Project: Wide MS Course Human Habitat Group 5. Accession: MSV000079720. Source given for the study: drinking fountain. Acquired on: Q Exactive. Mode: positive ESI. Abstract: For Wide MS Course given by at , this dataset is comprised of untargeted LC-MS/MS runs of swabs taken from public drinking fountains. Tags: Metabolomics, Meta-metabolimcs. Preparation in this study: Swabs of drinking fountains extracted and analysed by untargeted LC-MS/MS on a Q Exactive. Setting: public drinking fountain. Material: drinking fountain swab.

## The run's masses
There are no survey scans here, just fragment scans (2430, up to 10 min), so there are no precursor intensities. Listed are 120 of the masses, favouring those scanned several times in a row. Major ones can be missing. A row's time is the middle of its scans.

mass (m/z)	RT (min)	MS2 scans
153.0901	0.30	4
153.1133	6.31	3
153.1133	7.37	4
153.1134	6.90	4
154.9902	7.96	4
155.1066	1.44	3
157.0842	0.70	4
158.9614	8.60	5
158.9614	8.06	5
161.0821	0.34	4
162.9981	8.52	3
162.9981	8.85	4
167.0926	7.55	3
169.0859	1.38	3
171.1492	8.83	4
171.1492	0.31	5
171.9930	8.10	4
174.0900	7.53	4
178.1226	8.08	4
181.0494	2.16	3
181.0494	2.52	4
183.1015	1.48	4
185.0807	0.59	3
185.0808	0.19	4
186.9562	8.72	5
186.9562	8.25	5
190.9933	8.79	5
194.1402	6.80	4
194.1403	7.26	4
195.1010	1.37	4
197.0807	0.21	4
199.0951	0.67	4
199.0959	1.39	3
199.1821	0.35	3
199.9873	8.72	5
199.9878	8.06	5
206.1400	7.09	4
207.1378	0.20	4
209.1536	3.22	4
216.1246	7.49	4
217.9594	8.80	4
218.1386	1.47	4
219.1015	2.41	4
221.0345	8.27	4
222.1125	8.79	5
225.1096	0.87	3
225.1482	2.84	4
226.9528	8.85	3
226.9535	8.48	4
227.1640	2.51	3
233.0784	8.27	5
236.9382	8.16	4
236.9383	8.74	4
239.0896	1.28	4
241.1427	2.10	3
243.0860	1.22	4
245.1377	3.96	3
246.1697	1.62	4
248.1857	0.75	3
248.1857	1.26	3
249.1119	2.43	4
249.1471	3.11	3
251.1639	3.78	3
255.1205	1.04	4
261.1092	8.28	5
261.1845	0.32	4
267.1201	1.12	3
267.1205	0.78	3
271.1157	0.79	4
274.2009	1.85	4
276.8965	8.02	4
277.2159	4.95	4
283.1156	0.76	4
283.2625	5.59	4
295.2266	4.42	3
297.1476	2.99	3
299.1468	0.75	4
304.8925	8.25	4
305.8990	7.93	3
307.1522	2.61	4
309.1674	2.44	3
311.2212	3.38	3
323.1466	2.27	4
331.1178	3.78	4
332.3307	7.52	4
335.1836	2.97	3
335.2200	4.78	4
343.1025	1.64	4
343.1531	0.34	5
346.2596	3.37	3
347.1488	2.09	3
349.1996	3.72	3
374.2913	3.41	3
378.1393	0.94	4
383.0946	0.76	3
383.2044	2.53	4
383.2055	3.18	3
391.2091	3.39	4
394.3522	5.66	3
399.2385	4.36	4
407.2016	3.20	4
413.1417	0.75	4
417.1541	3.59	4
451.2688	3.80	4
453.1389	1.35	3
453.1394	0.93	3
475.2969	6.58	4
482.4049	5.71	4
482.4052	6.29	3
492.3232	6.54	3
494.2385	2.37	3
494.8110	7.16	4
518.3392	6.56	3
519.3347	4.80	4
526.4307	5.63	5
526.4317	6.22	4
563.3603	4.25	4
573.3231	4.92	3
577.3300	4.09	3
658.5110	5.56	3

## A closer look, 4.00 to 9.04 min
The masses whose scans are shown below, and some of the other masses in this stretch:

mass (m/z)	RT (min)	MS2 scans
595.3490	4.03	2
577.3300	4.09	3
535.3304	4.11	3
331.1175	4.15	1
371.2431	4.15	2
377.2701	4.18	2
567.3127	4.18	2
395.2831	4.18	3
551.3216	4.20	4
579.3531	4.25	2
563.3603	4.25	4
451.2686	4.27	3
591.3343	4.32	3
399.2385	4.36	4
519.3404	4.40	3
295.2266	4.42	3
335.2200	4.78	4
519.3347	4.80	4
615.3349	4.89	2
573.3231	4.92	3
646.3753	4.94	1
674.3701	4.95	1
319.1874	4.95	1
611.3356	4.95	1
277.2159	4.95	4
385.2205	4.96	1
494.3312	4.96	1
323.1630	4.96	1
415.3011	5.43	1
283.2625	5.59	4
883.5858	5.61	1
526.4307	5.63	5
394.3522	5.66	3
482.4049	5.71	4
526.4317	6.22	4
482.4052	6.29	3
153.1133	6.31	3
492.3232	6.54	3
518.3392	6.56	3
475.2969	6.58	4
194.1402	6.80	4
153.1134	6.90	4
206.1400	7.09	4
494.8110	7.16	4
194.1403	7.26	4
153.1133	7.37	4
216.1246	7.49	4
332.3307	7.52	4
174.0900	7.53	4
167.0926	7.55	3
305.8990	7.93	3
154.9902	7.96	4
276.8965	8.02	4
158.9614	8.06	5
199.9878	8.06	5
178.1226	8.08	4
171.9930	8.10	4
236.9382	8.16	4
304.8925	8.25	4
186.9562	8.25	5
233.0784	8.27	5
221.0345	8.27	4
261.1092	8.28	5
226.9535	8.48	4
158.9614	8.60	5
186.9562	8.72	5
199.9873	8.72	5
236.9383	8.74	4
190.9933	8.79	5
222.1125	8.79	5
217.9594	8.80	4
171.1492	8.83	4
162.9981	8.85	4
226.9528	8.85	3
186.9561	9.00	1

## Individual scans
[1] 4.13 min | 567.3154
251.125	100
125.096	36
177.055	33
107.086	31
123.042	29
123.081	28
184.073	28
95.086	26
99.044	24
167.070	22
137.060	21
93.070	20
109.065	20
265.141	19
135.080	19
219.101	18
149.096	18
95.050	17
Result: Tentative composition C28H48NaO10+. This spectrum alone may not be enough to confirm it.
Annotated peaks: 93.070: C7H9+; 95.050: C6H7O+; 95.086: C7H11+; 99.044: C5H7O2+; 107.086: C8H11+; 109.065: C7H9O+; 123.042: C5H8NaO2+; 137.060: C8H9O2+; 167.070: C9H11O3+; 177.055: C10H9O3+; 219.101: C13H15O3+; 251.125: C12H20NaO4+; 265.141: C13H22NaO4+

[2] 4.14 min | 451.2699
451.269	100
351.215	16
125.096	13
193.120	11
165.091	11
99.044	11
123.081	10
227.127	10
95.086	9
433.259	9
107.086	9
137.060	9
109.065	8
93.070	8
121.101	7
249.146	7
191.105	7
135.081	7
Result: Neutral losses: H2O to 433.259. By mass alone: 109.065 C7H9O+, 107.086 C8H11+, 99.044 C5H7O2+, 95.086 C7H11+, 93.070 C7H9+.

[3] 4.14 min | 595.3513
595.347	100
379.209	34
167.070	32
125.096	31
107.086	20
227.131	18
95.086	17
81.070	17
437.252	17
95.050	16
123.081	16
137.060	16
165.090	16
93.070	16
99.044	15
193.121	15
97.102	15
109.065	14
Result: By mass alone: 109.065 C7H9O+, 107.086 C8H11+, 99.044 C5H7O2+, 97.102 C7H13+, 95.086 C7H11+, 95.050 C6H7O+, 93.070 C7H9+, 81.070 C6H9+.

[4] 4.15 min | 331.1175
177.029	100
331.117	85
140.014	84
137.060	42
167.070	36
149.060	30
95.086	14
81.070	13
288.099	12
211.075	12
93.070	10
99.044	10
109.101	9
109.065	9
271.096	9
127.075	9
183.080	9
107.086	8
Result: Composition C18H19O6+; not identified further. This scan alone may not settle the call.

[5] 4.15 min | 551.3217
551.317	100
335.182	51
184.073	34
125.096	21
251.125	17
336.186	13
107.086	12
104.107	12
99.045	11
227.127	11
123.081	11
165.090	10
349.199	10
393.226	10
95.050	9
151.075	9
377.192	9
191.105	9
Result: By mass alone: 107.086 C8H11+, 104.107 C5H14NO+, 99.045 C5H7O2+, 95.050 C6H7O+.

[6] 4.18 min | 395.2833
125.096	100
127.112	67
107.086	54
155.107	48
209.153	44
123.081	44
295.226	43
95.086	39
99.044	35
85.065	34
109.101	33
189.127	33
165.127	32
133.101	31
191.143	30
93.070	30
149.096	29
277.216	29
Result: By mass alone: 127.112 C8H15O+, 109.101 C8H13+, 107.086 C8H11+, 99.044 C5H7O2+, 95.086 C7H11+, 93.070 C7H9+, 85.065 C5H9O+.

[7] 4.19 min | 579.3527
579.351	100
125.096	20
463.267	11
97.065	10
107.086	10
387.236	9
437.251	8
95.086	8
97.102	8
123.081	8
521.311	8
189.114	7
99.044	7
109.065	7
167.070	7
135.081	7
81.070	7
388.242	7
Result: Tentative composition C32H51O9+. This scan alone may not settle the call.
Annotated peaks: 81.070: C6H9+; 95.086: C7H11+; 97.065: C6H9O+; 97.102: C7H13+; 99.044: C5H7O2+; 107.086: C8H11+; 109.065: C7H9O+; 167.070: C9H11O3+; 387.236: C20H35O7+; 463.267: C26H39O7+; 521.311: C29H45O8+ loss of C3H6O; 579.351: precursor

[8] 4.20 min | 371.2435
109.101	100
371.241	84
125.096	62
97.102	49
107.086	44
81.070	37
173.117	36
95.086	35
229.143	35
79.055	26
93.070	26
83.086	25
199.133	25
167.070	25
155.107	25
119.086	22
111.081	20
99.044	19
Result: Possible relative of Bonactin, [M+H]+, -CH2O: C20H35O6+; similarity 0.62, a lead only. Candidate ion formulas, none certain: C20H35O6+, score 0.81; C21H31N4O2+, score 0.19. The first would be C20H34O6 as [M+H]+. If C20H35O6+: fragments: 229.143 C12H21O4+, 199.133 C11H19O3+, 173.117 C9H17O3+, 167.070 C9H11O3+, 155.107 C9H15O2+, 119.086 C9H11+, 111.081 C7H11O+, 109.101 C8H13+, 107.086 C8H11+, 99.044 C5H7O2+, 97.102 C7H13+, 95.086 C7H11+, 93.070 C7H9+, 83.086 C6H11+, 81.070 C6H9+, 79.055 C6H7+.

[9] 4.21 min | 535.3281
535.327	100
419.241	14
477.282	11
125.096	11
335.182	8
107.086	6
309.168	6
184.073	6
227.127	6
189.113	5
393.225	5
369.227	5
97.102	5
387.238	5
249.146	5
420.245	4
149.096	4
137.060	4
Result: By mass alone: 107.086 C8H11+, 97.102 C7H13+.

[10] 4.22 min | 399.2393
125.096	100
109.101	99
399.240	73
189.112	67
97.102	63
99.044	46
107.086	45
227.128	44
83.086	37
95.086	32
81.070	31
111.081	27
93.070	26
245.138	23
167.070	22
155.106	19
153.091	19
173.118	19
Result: Likely formula C21H34O7 ([M+H]+, ion C21H35O7+).
Annotated peaks: 81.070: C6H9+; 83.086: C6H11+; 93.070: C7H9+; 95.086: C7H11+; 97.102: C7H13+; 99.044: C5H7O2+; 107.086: C8H11+; 109.101: C8H13+; 111.081: C7H11O+; 155.106: C9H15O2+; 167.070: C9H11O3+; 189.112: C9H17O4+; 227.128: C12H19O4+; 245.138: C12H21O5+; 399.240: precursor

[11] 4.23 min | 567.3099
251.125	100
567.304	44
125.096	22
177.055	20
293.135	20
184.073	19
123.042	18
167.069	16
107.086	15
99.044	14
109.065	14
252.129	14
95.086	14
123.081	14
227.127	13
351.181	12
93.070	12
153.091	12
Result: By mass alone: 109.065 C7H9O+, 107.086 C8H11+, 99.044 C5H7O2+, 95.086 C7H11+, 93.070 C7H9+.

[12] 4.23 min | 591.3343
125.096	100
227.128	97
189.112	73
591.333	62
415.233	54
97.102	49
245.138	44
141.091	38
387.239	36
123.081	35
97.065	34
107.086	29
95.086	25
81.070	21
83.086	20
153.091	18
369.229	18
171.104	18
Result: Candidate ion formulas, none certain: C29H51O12+, score 0.09. By mass alone: 107.086 C8H11+, 97.102 C7H13+, 97.065 C6H9O+, 95.086 C7H11+, 83.086 C6H11+, 81.070 C6H9+.

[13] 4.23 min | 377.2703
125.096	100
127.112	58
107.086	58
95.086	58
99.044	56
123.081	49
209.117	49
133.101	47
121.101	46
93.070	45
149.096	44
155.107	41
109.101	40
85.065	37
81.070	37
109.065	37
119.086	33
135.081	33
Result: Tentative composition C23H37O4+. This scan alone may not settle the call.
Annotated peaks: 81.070: C6H9+; 85.065: C5H9O+; 93.070: C7H9+; 95.086: C7H11+; 99.044: C5H7O2+; 107.086: C8H11+; 109.065: C7H9O+; 109.101: C8H13+; 119.086: C9H11+; 127.112: C8H15O+; 155.107: C9H15O2+; 209.117: C12H17O3+

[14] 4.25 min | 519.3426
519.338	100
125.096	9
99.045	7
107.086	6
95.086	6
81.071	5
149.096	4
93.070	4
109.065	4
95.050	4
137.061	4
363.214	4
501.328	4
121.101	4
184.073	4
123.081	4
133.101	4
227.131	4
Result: Candidate ion formulas, none certain: C29H47N2O6+, score 0.88. If C29H47N2O6+: fragment formulas: 109.065 C7H9O+, 107.086 C8H11+, 99.045 C5H7O2+, 95.086 C7H11+, 95.050 C6H7O+, 93.070 C7H9+, 81.071 C6H9+.

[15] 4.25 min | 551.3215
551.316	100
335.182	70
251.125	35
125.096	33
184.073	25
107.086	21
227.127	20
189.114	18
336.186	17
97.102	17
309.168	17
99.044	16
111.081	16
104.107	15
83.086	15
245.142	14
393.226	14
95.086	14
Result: By mass alone: 111.081 C7H11O+, 107.086 C8H11+, 104.107 C5H14NO+, 99.044 C5H7O2+, 97.102 C7H13+, 95.086 C7H11+, 83.086 C6H11+.

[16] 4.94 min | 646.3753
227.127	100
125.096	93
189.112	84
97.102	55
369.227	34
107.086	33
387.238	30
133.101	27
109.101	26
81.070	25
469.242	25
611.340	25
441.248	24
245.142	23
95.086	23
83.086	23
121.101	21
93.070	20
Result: Neutral losses: H2O + NH3 to 611.340. By mass alone: 109.101 C8H13+, 107.086 C8H11+, 97.102 C7H13+, 95.086 C7H11+, 93.070 C7H9+, 83.086 C6H11+, 81.070 C6H9+.

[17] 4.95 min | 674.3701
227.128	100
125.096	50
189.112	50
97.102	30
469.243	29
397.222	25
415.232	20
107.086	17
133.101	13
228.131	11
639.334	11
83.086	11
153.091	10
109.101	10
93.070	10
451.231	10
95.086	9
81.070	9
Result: Neutral losses: H2O + NH3 to 639.334. By mass alone: 109.101 C8H13+, 107.086 C8H11+, 97.102 C7H13+, 95.086 C7H11+, 93.070 C7H9+, 83.086 C6H11+, 81.070 C6H9+.

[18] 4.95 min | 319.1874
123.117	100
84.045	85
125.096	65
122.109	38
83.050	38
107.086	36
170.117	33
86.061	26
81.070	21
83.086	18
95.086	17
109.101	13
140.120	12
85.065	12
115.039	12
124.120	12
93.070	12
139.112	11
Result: By mass alone: 123.117 C9H15+, 115.039 C5H7O3+, 109.101 C8H13+, 107.086 C8H11+, 95.086 C7H11+, 93.070 C7H9+, 86.061 C4H8NO+, 85.065 C5H9O+, 84.045 C4H6NO+, 83.086 C6H11+, 83.050 C5H7O+, 81.070 C6H9+.

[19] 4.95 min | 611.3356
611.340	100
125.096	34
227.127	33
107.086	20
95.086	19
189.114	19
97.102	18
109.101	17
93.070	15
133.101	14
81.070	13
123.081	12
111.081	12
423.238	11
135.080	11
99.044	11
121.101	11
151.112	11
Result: By mass alone: 111.081 C7H11O+, 109.101 C8H13+, 107.086 C8H11+, 99.044 C5H7O2+, 97.102 C7H13+, 95.086 C7H11+, 93.070 C7H9+, 81.070 C6H9+.

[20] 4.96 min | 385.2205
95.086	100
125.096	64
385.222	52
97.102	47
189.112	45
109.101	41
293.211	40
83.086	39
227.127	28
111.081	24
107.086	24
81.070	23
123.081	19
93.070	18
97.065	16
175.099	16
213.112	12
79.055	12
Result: Candidate ion formulas, none certain: C20H33O7+, score 0.25. By mass alone: 111.081 C7H11O+, 109.101 C8H13+, 107.086 C8H11+, 97.102 C7H13+, 97.065 C6H9O+, 95.086 C7H11+, 93.070 C7H9+, 83.086 C6H11+, 81.070 C6H9+, 79.055 C6H7+.

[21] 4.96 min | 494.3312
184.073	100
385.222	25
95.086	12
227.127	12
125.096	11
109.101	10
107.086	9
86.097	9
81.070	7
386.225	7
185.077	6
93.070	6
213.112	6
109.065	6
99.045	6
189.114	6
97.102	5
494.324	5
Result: Candidate ion formulas, none certain: C28H48NO4S+, score 0.09. By mass alone: 109.101 C8H13+, 109.065 C7H9O+, 107.086 C8H11+, 99.045 C5H7O2+, 97.102 C7H13+, 95.086 C7H11+, 93.070 C7H9+, 86.097 C5H12N+, 81.070 C6H9+.

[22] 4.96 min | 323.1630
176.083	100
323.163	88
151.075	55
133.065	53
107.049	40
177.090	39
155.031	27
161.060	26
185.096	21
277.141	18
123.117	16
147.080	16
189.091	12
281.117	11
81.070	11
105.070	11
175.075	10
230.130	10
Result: Candidate ion formulas, none certain: C21H23O3+, score 0.54. If C21H23O3+: fragments: 281.117 C18H17O3+, 189.091 C12H13O2+, 185.096 C13H13O+, 177.090 C11H13O2+, 175.075 C11H11O2+, 161.060 C10H9O2+, 151.075 C9H11O2+, 147.080 C10H11O+, 133.065 C9H9O+, 123.117 C9H15+, 107.049 C7H7O+, 105.070 C8H9+, 81.070 C6H9+. Neutral losses: C3H6 to 281.117.

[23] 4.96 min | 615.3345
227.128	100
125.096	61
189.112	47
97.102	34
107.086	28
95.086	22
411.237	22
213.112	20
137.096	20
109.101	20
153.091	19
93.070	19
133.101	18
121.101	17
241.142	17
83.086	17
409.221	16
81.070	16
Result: Tentative composition C29H52NaO12+. This ion alone may not settle the call.
Annotated peaks: 81.070: C6H9+; 83.086: C6H11+; 93.070: C7H9+; 95.086: C7H11+; 97.102: C7H13+; 107.086: C8H11+; 109.101: C8H13+; 137.096: C9H13O+; 189.112: C9H17O4+; 213.112: C11H17O4+; 227.128: C12H19O4+; 241.142: C11H22NaO4+; 409.221: C20H34NaO7+

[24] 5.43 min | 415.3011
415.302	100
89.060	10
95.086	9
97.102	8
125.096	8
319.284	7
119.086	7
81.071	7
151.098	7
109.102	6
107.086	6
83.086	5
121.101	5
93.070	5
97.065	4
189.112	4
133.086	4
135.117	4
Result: Likely formula C21H44O6 ([M+Na]+, ion C21H44NaO6+). This ion alone may not settle the call.
Annotated peaks: 81.071: C6H9+; 83.086: C6H11+; 93.070: C7H9+; 95.086: C7H11+; 97.065: C6H9O+; 97.102: C7H13+; 107.086: C8H11+; 109.102: C8H13+; 119.086: C9H11+; 135.117: C10H15+; 189.112: C9H17O4+; 319.284: C18H39O4+ loss of C3H5NaO2; 415.302: precursor

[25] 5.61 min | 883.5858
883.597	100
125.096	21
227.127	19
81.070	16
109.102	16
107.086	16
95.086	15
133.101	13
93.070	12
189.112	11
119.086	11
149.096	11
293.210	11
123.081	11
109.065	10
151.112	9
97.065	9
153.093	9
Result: By mass alone: 151.112 C10H15O+, 119.086 C9H11+, 109.102 C8H13+, 109.065 C7H9O+, 107.086 C8H11+, 97.065 C6H9O+, 95.086 C7H11+, 93.070 C7H9+, 81.070 C6H9+.

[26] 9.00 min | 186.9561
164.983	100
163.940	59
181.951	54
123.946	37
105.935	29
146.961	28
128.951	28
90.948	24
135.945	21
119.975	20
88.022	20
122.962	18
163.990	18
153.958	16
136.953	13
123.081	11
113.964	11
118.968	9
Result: Reads as inorganic or metal-containing ion.

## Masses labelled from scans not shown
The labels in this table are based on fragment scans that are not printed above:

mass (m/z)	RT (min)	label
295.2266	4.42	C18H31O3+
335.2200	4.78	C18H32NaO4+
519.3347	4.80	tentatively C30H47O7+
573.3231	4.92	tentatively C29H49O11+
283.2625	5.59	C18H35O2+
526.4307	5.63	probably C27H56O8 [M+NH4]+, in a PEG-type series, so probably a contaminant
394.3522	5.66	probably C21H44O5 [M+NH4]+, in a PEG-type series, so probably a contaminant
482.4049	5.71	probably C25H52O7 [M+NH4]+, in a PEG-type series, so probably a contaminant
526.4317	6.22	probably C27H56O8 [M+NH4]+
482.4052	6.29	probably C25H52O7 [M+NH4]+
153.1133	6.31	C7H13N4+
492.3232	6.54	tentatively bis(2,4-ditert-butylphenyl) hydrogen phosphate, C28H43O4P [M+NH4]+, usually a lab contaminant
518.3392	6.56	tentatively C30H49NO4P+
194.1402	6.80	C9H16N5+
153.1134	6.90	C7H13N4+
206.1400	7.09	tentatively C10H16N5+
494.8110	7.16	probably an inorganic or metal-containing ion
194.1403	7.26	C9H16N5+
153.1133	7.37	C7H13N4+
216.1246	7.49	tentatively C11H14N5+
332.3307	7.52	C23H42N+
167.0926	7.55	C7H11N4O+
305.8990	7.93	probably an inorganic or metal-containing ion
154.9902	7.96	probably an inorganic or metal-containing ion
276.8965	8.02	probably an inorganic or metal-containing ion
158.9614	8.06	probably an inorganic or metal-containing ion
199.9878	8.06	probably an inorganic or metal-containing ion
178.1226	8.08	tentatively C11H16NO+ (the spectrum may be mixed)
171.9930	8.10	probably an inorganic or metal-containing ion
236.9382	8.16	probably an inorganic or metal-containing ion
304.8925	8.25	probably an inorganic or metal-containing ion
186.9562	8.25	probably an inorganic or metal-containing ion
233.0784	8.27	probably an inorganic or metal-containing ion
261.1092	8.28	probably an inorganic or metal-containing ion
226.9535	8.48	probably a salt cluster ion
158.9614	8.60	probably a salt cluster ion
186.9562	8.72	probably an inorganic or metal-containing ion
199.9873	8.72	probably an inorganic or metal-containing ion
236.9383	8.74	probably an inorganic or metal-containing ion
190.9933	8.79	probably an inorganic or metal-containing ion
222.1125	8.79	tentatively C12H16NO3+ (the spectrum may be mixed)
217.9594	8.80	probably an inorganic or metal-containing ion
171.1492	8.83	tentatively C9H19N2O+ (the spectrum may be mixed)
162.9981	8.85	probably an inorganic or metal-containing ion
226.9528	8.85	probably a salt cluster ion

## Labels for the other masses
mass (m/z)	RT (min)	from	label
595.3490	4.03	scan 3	unassigned
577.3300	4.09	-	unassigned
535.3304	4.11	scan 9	unassigned
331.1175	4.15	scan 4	probably C18H19O6+
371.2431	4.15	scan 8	unassigned
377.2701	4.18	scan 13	tentatively C23H37O4+
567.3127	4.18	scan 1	tentatively C28H48NaO10+
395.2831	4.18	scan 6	unassigned
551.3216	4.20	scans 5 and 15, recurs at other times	unassigned (perhaps background, or a peak's tail)
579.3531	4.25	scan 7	tentatively C32H51O9+
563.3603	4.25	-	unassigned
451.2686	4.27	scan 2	unassigned
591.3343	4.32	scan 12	unassigned
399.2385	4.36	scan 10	probably C21H34O7 [M+H]+
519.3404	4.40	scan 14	unassigned
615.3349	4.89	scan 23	tentatively C29H52NaO12+
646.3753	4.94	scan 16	unassigned
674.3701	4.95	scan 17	unassigned
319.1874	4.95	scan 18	unassigned
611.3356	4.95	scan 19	unassigned
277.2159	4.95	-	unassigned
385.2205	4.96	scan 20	unassigned
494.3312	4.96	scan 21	unassigned
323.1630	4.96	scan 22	unassigned
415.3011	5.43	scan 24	probably C21H44O6 [M+Na]+
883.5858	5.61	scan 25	unassigned
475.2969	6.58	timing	probably [M+H]+ of the molecule that gives 492.3232 (C28H43O4P), usually a lab contaminant
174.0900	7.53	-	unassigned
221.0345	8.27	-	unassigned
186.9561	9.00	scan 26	probably an inorganic or metal-containing ion

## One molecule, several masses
- At 6.54 min, 2 masses probably come from one molecule, tentatively bis(2,4-ditert-butylphenyl) hydrogen phosphate (C28H43O4P), usually a lab contaminant: 492.3232 [M+NH4]+ and 475.2969 [M+H]+.